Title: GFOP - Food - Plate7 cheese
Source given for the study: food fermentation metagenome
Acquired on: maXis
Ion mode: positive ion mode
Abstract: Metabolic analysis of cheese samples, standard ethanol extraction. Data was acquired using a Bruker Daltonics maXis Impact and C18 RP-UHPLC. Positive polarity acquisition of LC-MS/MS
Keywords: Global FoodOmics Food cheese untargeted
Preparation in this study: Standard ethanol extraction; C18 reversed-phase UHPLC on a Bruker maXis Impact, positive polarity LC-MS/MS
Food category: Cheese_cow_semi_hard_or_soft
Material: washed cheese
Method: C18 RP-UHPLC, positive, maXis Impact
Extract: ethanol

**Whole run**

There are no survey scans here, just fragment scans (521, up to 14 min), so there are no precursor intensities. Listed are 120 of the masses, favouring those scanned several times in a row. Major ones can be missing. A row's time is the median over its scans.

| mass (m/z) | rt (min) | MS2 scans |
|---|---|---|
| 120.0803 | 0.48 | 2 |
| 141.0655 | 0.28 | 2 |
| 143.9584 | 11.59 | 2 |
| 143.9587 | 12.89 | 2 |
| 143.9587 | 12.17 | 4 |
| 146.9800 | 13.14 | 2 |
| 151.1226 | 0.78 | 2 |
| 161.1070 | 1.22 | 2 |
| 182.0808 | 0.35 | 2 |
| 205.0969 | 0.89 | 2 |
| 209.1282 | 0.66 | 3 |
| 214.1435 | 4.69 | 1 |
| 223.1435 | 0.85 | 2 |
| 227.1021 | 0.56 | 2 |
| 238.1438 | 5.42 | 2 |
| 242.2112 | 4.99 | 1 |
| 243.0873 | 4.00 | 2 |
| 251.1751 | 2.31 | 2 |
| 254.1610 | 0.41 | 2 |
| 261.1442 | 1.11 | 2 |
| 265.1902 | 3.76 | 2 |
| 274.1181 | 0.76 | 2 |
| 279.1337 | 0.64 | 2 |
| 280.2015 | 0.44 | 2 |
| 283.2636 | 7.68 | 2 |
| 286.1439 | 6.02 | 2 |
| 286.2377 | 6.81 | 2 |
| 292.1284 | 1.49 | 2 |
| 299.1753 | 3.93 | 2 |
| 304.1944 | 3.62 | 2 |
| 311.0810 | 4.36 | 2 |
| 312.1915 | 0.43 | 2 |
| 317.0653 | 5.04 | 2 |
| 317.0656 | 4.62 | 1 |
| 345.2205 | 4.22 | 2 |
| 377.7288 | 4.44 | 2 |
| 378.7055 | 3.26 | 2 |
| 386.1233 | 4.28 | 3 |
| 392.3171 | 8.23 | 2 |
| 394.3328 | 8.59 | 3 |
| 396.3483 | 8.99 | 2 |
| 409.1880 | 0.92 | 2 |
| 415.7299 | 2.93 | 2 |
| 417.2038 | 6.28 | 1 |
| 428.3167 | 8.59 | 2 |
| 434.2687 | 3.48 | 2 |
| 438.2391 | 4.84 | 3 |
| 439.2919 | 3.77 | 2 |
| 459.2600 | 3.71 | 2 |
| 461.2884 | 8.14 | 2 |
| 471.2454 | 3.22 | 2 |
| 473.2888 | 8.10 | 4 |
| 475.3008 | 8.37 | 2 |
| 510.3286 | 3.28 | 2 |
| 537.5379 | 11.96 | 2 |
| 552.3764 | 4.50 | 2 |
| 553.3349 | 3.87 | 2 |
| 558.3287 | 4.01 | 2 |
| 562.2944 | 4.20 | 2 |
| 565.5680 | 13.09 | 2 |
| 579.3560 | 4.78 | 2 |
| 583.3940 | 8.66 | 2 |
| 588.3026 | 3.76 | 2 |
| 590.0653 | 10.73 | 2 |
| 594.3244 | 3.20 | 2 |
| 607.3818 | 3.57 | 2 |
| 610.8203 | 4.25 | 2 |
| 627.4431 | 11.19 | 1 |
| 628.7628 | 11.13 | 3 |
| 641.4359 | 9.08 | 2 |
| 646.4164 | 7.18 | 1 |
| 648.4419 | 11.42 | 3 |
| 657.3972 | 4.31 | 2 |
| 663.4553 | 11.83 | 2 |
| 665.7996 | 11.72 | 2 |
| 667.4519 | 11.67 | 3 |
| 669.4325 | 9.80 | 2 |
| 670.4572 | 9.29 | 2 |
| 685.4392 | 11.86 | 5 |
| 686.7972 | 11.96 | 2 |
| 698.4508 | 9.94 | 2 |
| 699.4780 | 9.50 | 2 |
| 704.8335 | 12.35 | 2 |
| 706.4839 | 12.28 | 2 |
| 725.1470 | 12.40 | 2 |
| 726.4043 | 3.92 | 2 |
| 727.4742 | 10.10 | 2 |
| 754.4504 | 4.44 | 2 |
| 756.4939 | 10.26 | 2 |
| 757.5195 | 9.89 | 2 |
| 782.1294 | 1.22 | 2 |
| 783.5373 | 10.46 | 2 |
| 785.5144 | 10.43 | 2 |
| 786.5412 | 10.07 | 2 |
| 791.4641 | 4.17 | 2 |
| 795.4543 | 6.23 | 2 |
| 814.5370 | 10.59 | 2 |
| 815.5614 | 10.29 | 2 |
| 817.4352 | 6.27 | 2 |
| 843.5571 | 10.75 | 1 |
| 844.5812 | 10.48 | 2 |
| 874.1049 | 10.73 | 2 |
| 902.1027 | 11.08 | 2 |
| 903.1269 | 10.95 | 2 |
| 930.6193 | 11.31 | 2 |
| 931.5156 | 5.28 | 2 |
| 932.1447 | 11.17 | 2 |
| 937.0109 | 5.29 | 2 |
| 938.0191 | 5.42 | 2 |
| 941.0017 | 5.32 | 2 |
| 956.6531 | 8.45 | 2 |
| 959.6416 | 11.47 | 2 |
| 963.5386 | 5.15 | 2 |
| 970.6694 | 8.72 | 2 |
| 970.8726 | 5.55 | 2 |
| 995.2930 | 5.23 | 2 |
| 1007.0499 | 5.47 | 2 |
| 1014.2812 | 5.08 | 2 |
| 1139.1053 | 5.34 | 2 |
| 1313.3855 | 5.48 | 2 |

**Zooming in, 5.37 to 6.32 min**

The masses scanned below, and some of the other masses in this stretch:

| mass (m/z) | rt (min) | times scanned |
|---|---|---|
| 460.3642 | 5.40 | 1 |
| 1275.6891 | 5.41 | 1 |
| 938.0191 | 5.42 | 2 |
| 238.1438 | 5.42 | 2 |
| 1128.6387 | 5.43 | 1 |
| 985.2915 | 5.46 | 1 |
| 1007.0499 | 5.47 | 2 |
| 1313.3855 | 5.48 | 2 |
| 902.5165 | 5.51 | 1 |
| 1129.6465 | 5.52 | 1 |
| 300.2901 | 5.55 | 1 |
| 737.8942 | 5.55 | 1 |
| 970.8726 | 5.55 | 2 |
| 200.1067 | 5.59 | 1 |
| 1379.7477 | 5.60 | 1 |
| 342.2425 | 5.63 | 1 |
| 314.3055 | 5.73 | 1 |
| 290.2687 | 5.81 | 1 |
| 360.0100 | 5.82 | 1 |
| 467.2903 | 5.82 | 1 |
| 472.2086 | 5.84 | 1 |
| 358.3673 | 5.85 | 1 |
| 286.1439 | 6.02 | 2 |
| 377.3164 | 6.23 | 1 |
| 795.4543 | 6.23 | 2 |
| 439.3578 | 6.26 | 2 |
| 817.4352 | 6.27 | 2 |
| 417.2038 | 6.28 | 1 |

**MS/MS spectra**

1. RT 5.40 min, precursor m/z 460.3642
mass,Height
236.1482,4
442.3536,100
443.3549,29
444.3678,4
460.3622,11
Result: Best ion formula, uncertain: C25H50NO6+. Estimated probability 0.72.
Annotated peaks: 460.3622 = C25H50NO6+ (precursor); 442.3536 = C25H48NO5+

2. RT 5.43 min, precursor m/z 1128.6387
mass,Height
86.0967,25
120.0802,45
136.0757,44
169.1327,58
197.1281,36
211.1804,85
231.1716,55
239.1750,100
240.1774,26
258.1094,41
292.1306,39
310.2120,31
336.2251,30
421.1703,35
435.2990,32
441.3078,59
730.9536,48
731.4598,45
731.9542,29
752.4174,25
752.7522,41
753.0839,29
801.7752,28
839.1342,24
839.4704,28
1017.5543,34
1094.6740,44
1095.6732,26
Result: By mass alone: 120.0802 C8H10N+, 86.0967 C5H12N+.

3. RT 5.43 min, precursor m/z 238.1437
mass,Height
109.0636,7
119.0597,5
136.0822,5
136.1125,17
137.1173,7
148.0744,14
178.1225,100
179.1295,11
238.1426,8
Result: C13H20NO3+; most likely C13H19NO3 as [M+H]+. No structure assigned. Estimated probability 0.84.
Annotated peaks: 238.1426 = C13H20NO3+ (precursor); 179.1295 = C11H17NO+•; 178.1225 = C11H16NO+; 148.0744 = C9H10NO+; 136.1125 = C9H14N+; 109.0636 = C7H9O+

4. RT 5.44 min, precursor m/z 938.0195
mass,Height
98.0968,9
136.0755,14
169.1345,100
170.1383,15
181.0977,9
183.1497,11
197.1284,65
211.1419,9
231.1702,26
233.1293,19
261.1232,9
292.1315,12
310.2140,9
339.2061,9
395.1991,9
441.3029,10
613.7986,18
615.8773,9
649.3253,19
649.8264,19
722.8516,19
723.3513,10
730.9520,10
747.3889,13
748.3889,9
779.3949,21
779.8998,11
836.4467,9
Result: By mass alone: 169.1345 C9H17N2O+, 98.0968 C6H12N+.

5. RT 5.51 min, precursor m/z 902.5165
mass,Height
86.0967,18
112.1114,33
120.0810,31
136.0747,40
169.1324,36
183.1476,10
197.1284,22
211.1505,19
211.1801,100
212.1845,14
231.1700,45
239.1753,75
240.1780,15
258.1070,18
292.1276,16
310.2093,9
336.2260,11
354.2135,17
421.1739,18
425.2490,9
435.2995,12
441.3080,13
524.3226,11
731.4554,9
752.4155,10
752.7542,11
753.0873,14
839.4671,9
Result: By mass alone: 120.0810 C8H10N+, 112.1114 C7H14N+, 86.0967 C5H12N+.

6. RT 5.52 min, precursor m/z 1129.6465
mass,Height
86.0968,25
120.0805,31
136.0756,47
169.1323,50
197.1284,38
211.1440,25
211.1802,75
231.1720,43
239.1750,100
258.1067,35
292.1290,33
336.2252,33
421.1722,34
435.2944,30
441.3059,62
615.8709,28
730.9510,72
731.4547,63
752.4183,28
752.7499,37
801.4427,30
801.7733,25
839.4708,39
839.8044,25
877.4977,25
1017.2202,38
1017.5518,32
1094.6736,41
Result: By mass alone: 120.0805 C8H10N+, 86.0968 C5H12N+.

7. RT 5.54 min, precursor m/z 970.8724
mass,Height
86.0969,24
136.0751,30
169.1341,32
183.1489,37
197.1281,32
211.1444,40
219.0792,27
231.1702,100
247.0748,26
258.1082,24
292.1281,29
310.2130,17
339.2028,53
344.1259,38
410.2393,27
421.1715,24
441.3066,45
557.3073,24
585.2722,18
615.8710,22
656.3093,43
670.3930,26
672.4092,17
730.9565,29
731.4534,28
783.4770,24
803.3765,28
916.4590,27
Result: By mass alone: 169.1341 C9H17N2O+, 86.0969 C5H12N+.

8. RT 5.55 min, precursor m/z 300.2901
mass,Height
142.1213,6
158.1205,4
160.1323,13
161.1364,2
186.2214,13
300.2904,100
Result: C18H38NO2+; most likely C18H37NO2 as [M+H]+. No structure assigned. Estimated probability 0.84.
Chance of each structure for C18H37NO2 [M+H]+: decyl 8-aminooctanoate, CCCCCCCCCCOC(=O)CCCCCCCN: 0.36; other: 0.64
Annotated peaks: 300.2904 = C18H38NO2+ (precursor); 186.2214 = C12H28N+; 160.1323 = C8H18NO2+; 142.1213 = C8H16NO+

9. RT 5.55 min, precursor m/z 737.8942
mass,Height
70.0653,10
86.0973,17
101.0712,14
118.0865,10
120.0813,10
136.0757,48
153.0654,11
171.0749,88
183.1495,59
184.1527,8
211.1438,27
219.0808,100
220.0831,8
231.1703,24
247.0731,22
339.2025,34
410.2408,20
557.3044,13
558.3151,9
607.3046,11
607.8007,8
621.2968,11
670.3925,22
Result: By mass alone: 120.0813 C8H10N+, 118.0865 C5H12NO2+, 101.0712 C4H9N2O+, 86.0973 C5H12N+, 70.0653 C4H8N+.

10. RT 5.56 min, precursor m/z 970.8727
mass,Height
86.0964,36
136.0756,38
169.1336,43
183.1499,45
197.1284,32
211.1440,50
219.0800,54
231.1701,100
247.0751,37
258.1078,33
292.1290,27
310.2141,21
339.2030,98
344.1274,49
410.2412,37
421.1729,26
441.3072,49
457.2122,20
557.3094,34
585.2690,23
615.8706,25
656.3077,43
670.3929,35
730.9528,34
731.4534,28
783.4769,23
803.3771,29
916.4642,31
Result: By mass alone: 86.0964 C5H12N+.

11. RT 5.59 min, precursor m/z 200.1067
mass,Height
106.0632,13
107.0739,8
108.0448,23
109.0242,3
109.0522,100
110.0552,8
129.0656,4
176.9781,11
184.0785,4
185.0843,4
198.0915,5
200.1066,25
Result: C13H14NO+; most likely C13H13NO as [M+H]+. No structure assigned. Estimated probability 0.99. Class: Benzene and substituted derivatives.
Annotated peaks: 200.1066 = C13H14NO+ (precursor); 109.0522 = C6H7NO+•; 108.0448 = C6H6NO+

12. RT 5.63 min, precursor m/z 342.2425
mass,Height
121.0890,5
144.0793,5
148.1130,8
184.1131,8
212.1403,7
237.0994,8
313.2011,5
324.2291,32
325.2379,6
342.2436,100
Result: Best ion formula, uncertain: C22H32NO2+.

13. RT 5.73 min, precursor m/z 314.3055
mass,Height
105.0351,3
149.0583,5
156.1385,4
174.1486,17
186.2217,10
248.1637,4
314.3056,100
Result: C19H40NO2+; most likely C19H40NO2 as [M]+. No structure assigned. Estimated probability 0.90. Class: Fatty Acyls.
Chance of each structure for C19H40NO2 [M]+: CCCCCCCCCC[N+](C)(C)CCCCCCC(=O)O (in silico): 0.21; other: 0.79
Annotated peaks: 314.3056 = C19H40NO2+ (precursor); 186.2217 = C12H28N+; 174.1486 = C9H20NO2+; 156.1385 = C9H18NO+

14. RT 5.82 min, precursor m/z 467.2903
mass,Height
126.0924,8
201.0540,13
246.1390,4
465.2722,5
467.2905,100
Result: Best ion formula, uncertain: C28H39N2O4+. Estimated probability 0.54.
Annotated peaks: 467.2905 = C28H39N2O4+ (precursor); 246.1390 = C19H18+•; 201.0540 = C12H9O3+

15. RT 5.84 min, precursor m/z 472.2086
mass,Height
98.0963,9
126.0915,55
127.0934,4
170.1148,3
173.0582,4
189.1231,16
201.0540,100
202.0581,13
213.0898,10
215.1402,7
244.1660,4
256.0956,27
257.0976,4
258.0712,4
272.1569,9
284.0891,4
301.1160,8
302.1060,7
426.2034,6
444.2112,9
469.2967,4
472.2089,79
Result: By mass alone: 98.0963 C6H12N+. Candidate ion formulas, none certain: C24H30N3O7+ 0.26.

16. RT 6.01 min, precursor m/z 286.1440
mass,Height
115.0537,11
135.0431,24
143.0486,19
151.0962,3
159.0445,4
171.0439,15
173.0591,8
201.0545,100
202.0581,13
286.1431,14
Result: [M+H]+ of Piperine (C17H19NO3); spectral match. C1Oc2ccc(C=CC=CC(=O)N3CCCCC3)cc2O1. Belongs to Alkaloids and derivatives.
Annotated peaks: 286.1431 = C17H20NO3+ (precursor); 201.0545 = C12H9O3+ from *C(=O)C=CC=Cc1ccc2c(c1)OCO2; 173.0591 = C11H9O2+ from *C=CC=Cc1ccc2c(c1)OCO2; 171.0439 = C11H7O2+; 159.0445 = C10H7O2+; 143.0486 = C10H7O+; 135.0431 = C8H7O2+; 115.0537 = C9H7+

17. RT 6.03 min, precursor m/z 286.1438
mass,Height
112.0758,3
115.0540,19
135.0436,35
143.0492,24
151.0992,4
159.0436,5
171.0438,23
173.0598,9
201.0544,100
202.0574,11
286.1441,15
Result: Piperine, C17H19NO3, [M+H]+, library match (level 2). SMILES O=C(C=CC=Cc1ccc2c(c1)OCO2)N1CCCCC1. Class: Alkaloids and derivatives.
Annotated peaks: 286.1441 = C17H20NO3+ (precursor); 201.0544 = C12H9O3+ from *C(=O)C=CC=Cc1ccc2c(c1)OCO2; 173.0598 = C11H9O2+ from *C=CC=Cc1ccc2c(c1)OCO2; 171.0438 = C11H7O2+; 159.0436 = C10H7O2+; 143.0492 = C10H7O+; 135.0436 = C8H7O2+; 115.0540 = C9H7+; 112.0758 = C6H10NO+ from *C(=O)N1CCCCC1

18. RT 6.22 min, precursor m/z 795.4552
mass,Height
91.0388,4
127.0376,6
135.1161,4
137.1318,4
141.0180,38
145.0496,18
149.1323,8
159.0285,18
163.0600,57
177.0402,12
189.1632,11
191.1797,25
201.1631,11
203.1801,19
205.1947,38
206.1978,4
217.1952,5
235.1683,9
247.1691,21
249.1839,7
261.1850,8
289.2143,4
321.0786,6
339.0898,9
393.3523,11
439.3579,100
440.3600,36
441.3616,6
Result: Zingibroside R1, CC1(C)CCC2(C(=O)O)CCC3(C)C(=CCC4C5(C)CCC(OC6OC(C(=O)O)C(O)C(O)C6OC6OC(CO)C(O)C(O)C6O)C(C)(C)C5CCC43C)C2C1 or a close isomer (C42H66O14, [M+H]+). Estimated probability 0.95. Class: Prenol lipids.
Chance of each structure for C42H66O14 [M+H]+: Zingibroside R1, CC1(C)CCC2(C(=O)O)CCC3(C)C(=CCC4C5(C)CCC(OC6OC(C(=O)O)C(O)C(O)C6OC6OC(CO)C(O)C(O)C6O)C(C)(C)C5CCC43C)C2C1: 0.36; CC1(C)CCC2(C(=O)O)CCC3(C)C(=CCC4C5(C)CCC(OC6OC(C(=O)O)C(O)C(OC7OC(CO)C(O)C(O)C7O)C6O)C(C)(C)C5CCC43C)C2C1: 0.10; Calendulaglycoside E, CC1(C)CCC2(C(=O)O)CCC3(C)C(=CCC4C5(C)CCC(OC6OC(C(=O)O)C(OC7OC(CO)C(O)C(O)C7O)C(O)C6O)C(C)(C)C5CCC43C)C2C1: 0.08; CC1CCC2(C(=O)OC3OC(CO)C(O)C(O)C3O)CCC3(C)C(=CCC4C5(C)CCC(OC6OC(C(=O)O)C(O)C(O)C6O)C(C)(C)C5CCC43C)C2C1C: 0.06; other: 0.40
Annotated peaks: 439.3579 = C30H47O2+; 393.3523 = C29H45+; 339.0898 = C12H19O11+; 321.0786 = C12H17O10+; 261.1850 = C17H25O2+; 249.1839 = C16H25O2+; 247.1691 = C16H23O2+; 235.1683 = C15H23O2+; 217.1952 = C16H25+; 205.1947 = C15H25+; 203.1801 = C15H23+; 201.1631 = C15H21+; 191.1797 = C14H23+; 189.1632 = C14H21+; 177.0402 = C6H9O6+; 163.0600 = C6H11O5+; 159.0285 = C6H7O5+; 149.1323 = C11H17+; 145.0496 = C6H9O4+; 141.0180 = C6H5O4+; 137.1318 = C10H17+; 135.1161 = C10H15+; 127.0376 = C6H7O3+

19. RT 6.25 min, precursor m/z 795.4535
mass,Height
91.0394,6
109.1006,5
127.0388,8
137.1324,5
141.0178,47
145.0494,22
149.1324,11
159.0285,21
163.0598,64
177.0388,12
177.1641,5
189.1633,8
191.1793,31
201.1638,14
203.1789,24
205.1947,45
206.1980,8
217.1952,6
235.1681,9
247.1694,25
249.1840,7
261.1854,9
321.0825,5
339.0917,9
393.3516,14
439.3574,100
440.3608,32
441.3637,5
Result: Zingibroside R1, CC1(C)CCC2(C(=O)O)CCC3(C)C(=CCC4C5(C)CCC(OC6OC(C(=O)O)C(O)C(O)C6OC6OC(CO)C(O)C(O)C6O)C(C)(C)C5CCC43C)C2C1 or a close isomer (C42H66O14, [M+H]+). Estimated probability 0.95. Class: Prenol lipids.
Chance of each structure for C42H66O14 [M+H]+: Zingibroside R1, CC1(C)CCC2(C(=O)O)CCC3(C)C(=CCC4C5(C)CCC(OC6OC(C(=O)O)C(O)C(O)C6OC6OC(CO)C(O)C(O)C6O)C(C)(C)C5CCC43C)C2C1: 0.36; CC1(C)CCC2(C(=O)O)CCC3(C)C(=CCC4C5(C)CCC(OC6OC(C(=O)O)C(O)C(OC7OC(CO)C(O)C(O)C7O)C6O)C(C)(C)C5CCC43C)C2C1: 0.10; Calendulaglycoside E, CC1(C)CCC2(C(=O)O)CCC3(C)C(=CCC4C5(C)CCC(OC6OC(C(=O)O)C(OC7OC(CO)C(O)C(O)C7O)C(O)C6O)C(C)(C)C5CCC43C)C2C1: 0.08; CC1CCC2(C(=O)OC3OC(CO)C(O)C(O)C3O)CCC3(C)C(=CCC4C5(C)CCC(OC6OC(C(=O)O)C(O)C(O)C6O)C(C)(C)C5CCC43C)C2C1C: 0.06; other: 0.40
Annotated peaks: 439.3574 = C30H47O2+; 393.3516 = C29H45+; 339.0917 = C12H19O11+; 321.0825 = C12H17O10+; 261.1854 = C17H25O2+; 249.1840 = C16H25O2+; 247.1694 = C16H23O2+; 235.1681 = C15H23O2+; 217.1952 = C16H25+; 205.1947 = C15H25+; 203.1789 = C15H23+; 201.1638 = C15H21+; 191.1793 = C14H23+; 189.1633 = C14H21+; 177.1641 = C13H21+; 177.0388 = C6H9O6+; 163.0598 = C6H11O5+; 159.0285 = C6H7O5+; 149.1324 = C11H17+; 145.0494 = C6H9O4+; 141.0178 = C6H5O4+; 137.1324 = C10H17+; 127.0388 = C6H7O3+; 109.1006 = C8H13+; 91.0394 = C3H7O3+

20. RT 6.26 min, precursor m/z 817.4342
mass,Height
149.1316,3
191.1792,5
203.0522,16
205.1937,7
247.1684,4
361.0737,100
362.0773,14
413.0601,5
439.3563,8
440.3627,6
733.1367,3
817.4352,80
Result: Appears at about the same time as scan 18, and the two masses fit one molecule, C42H66O14, as [M+H]+ there and [M+Na]+ here. Going by this scan only: Formula C42H66O14, ion [M+Na]+. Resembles Olean-12-en-28-oic acid, 3-[(3-O-beta-D-glucopyranosyl-beta-D-glucopyranuronosyl)oxy]-, (3beta)- (O1C(OC2CCC3(C)C(CCC4(C)C3CC=C3C5CC(C)(C)CCC5(C(=O)O)CCC34C)C2(C)C)C(O)C(OC2OC(CO)C(O)C(O)C2O)C(O)C1C(=O)O) but not peak for peak; possibly an isomer. Class: Lipids and lipid-like molecules / Prenol lipids.
Annotated peaks: 817.4352 = C42H66NaO14+ (precursor); 203.0522 = C6H12NaO6+

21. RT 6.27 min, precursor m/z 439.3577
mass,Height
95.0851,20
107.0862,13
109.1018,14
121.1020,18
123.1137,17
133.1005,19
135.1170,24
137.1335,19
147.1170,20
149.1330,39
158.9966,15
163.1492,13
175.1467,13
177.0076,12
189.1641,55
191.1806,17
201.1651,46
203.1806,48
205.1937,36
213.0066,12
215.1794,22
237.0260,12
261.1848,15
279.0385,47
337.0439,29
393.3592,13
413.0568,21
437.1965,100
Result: Composition C30H47O2+; not identified further.

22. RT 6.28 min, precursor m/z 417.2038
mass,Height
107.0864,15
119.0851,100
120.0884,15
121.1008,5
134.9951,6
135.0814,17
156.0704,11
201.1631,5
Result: By mass alone: 135.0814 C9H11O+, 121.1008 C9H13+, 119.0851 C9H11+, 107.0864 C8H11+. Candidate ion formulas, none certain: C19H33N2O6S+ 0.10.

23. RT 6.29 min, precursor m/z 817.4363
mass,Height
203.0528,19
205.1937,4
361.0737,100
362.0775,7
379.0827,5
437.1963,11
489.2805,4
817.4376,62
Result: Comes out with scan 18, and the two masses fit one molecule, C42H66O14, as [M+H]+ there and [M+Na]+ here. The ion is then C42H66NaO14+.
Chance of each structure for C42H66O14 [M+Na]+: Zingibroside R1, CC1(C)CCC2(C(=O)O)CCC3(C)C(=CCC4C5(C)CCC(OC6OC(C(=O)O)C(O)C(O)C6OC6OC(CO)C(O)C(O)C6O)C(C)(C)C5CCC43C)C2C1: 0.14; Calendulaglycoside E, CC1(C)CCC2(C(=O)O)CCC3(C)C(=CCC4C5(C)CCC(OC6OC(C(=O)O)C(OC7OC(CO)C(O)C(O)C7O)C(O)C6O)C(C)(C)C5CCC43C)C2C1: 0.09; CC1(C)CCC2(C(=O)O)CCC3(C)C(=CCC4C5(C)CCC(OC6OC(C(=O)O)C(O)C(OC7OC(CO)C(O)C(O)C7O)C6O)C(C)(C)C5CCC43C)C2C1: 0.08; other: 0.69
Annotated peaks: 817.4376 = C42H66NaO14+ (precursor); 203.0528 = C6H12NaO6+

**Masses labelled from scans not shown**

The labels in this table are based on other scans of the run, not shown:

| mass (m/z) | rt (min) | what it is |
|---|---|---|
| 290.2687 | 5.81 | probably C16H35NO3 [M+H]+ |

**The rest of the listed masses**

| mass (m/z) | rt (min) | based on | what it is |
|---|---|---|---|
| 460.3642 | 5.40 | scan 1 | tentatively C25H50NO6+ |
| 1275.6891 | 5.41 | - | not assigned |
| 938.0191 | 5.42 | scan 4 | not assigned |
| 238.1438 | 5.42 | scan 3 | probably C13H19NO3 [M+H]+ |
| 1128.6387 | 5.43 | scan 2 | not assigned |
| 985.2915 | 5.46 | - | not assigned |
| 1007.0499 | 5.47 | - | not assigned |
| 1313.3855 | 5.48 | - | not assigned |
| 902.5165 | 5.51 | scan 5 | not assigned |
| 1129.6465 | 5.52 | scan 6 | not assigned |
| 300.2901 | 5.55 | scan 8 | probably C18H37NO2 [M+H]+ |
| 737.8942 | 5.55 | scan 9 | not assigned |
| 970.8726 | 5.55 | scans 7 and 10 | not assigned |
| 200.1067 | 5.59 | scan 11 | probably C13H13NO [M+H]+ |
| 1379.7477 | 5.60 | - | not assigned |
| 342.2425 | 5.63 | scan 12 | tentatively C22H32NO2+ |
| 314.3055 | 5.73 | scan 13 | probably C19H40NO2 [M]+ |
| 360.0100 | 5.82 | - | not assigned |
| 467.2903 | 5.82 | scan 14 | tentatively C28H39N2O4+ |
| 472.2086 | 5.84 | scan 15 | not assigned |
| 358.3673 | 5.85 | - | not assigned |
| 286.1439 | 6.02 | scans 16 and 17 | putatively Piperine, C17H19NO3 [M+H]+ |
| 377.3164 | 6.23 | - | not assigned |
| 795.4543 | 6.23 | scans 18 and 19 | Zingibroside R1 or an isomer, C42H66O14 [M+H]+ |
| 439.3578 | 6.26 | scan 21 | probably C30H47O2+ |
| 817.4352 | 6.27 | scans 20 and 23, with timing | tentatively Olean-12-en-28-oic acid, 3-[(3-O-beta-D-glucopyranosyl-beta-D-glucopyranuronosyl)oxy]-, (3beta)- or an isomer, C42H66O14 [M+Na]+, though it may just be [M+Na]+ of the molecule that gives 795.4543 (Zingibroside R1 or an isomer) |
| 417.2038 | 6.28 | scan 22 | not assigned |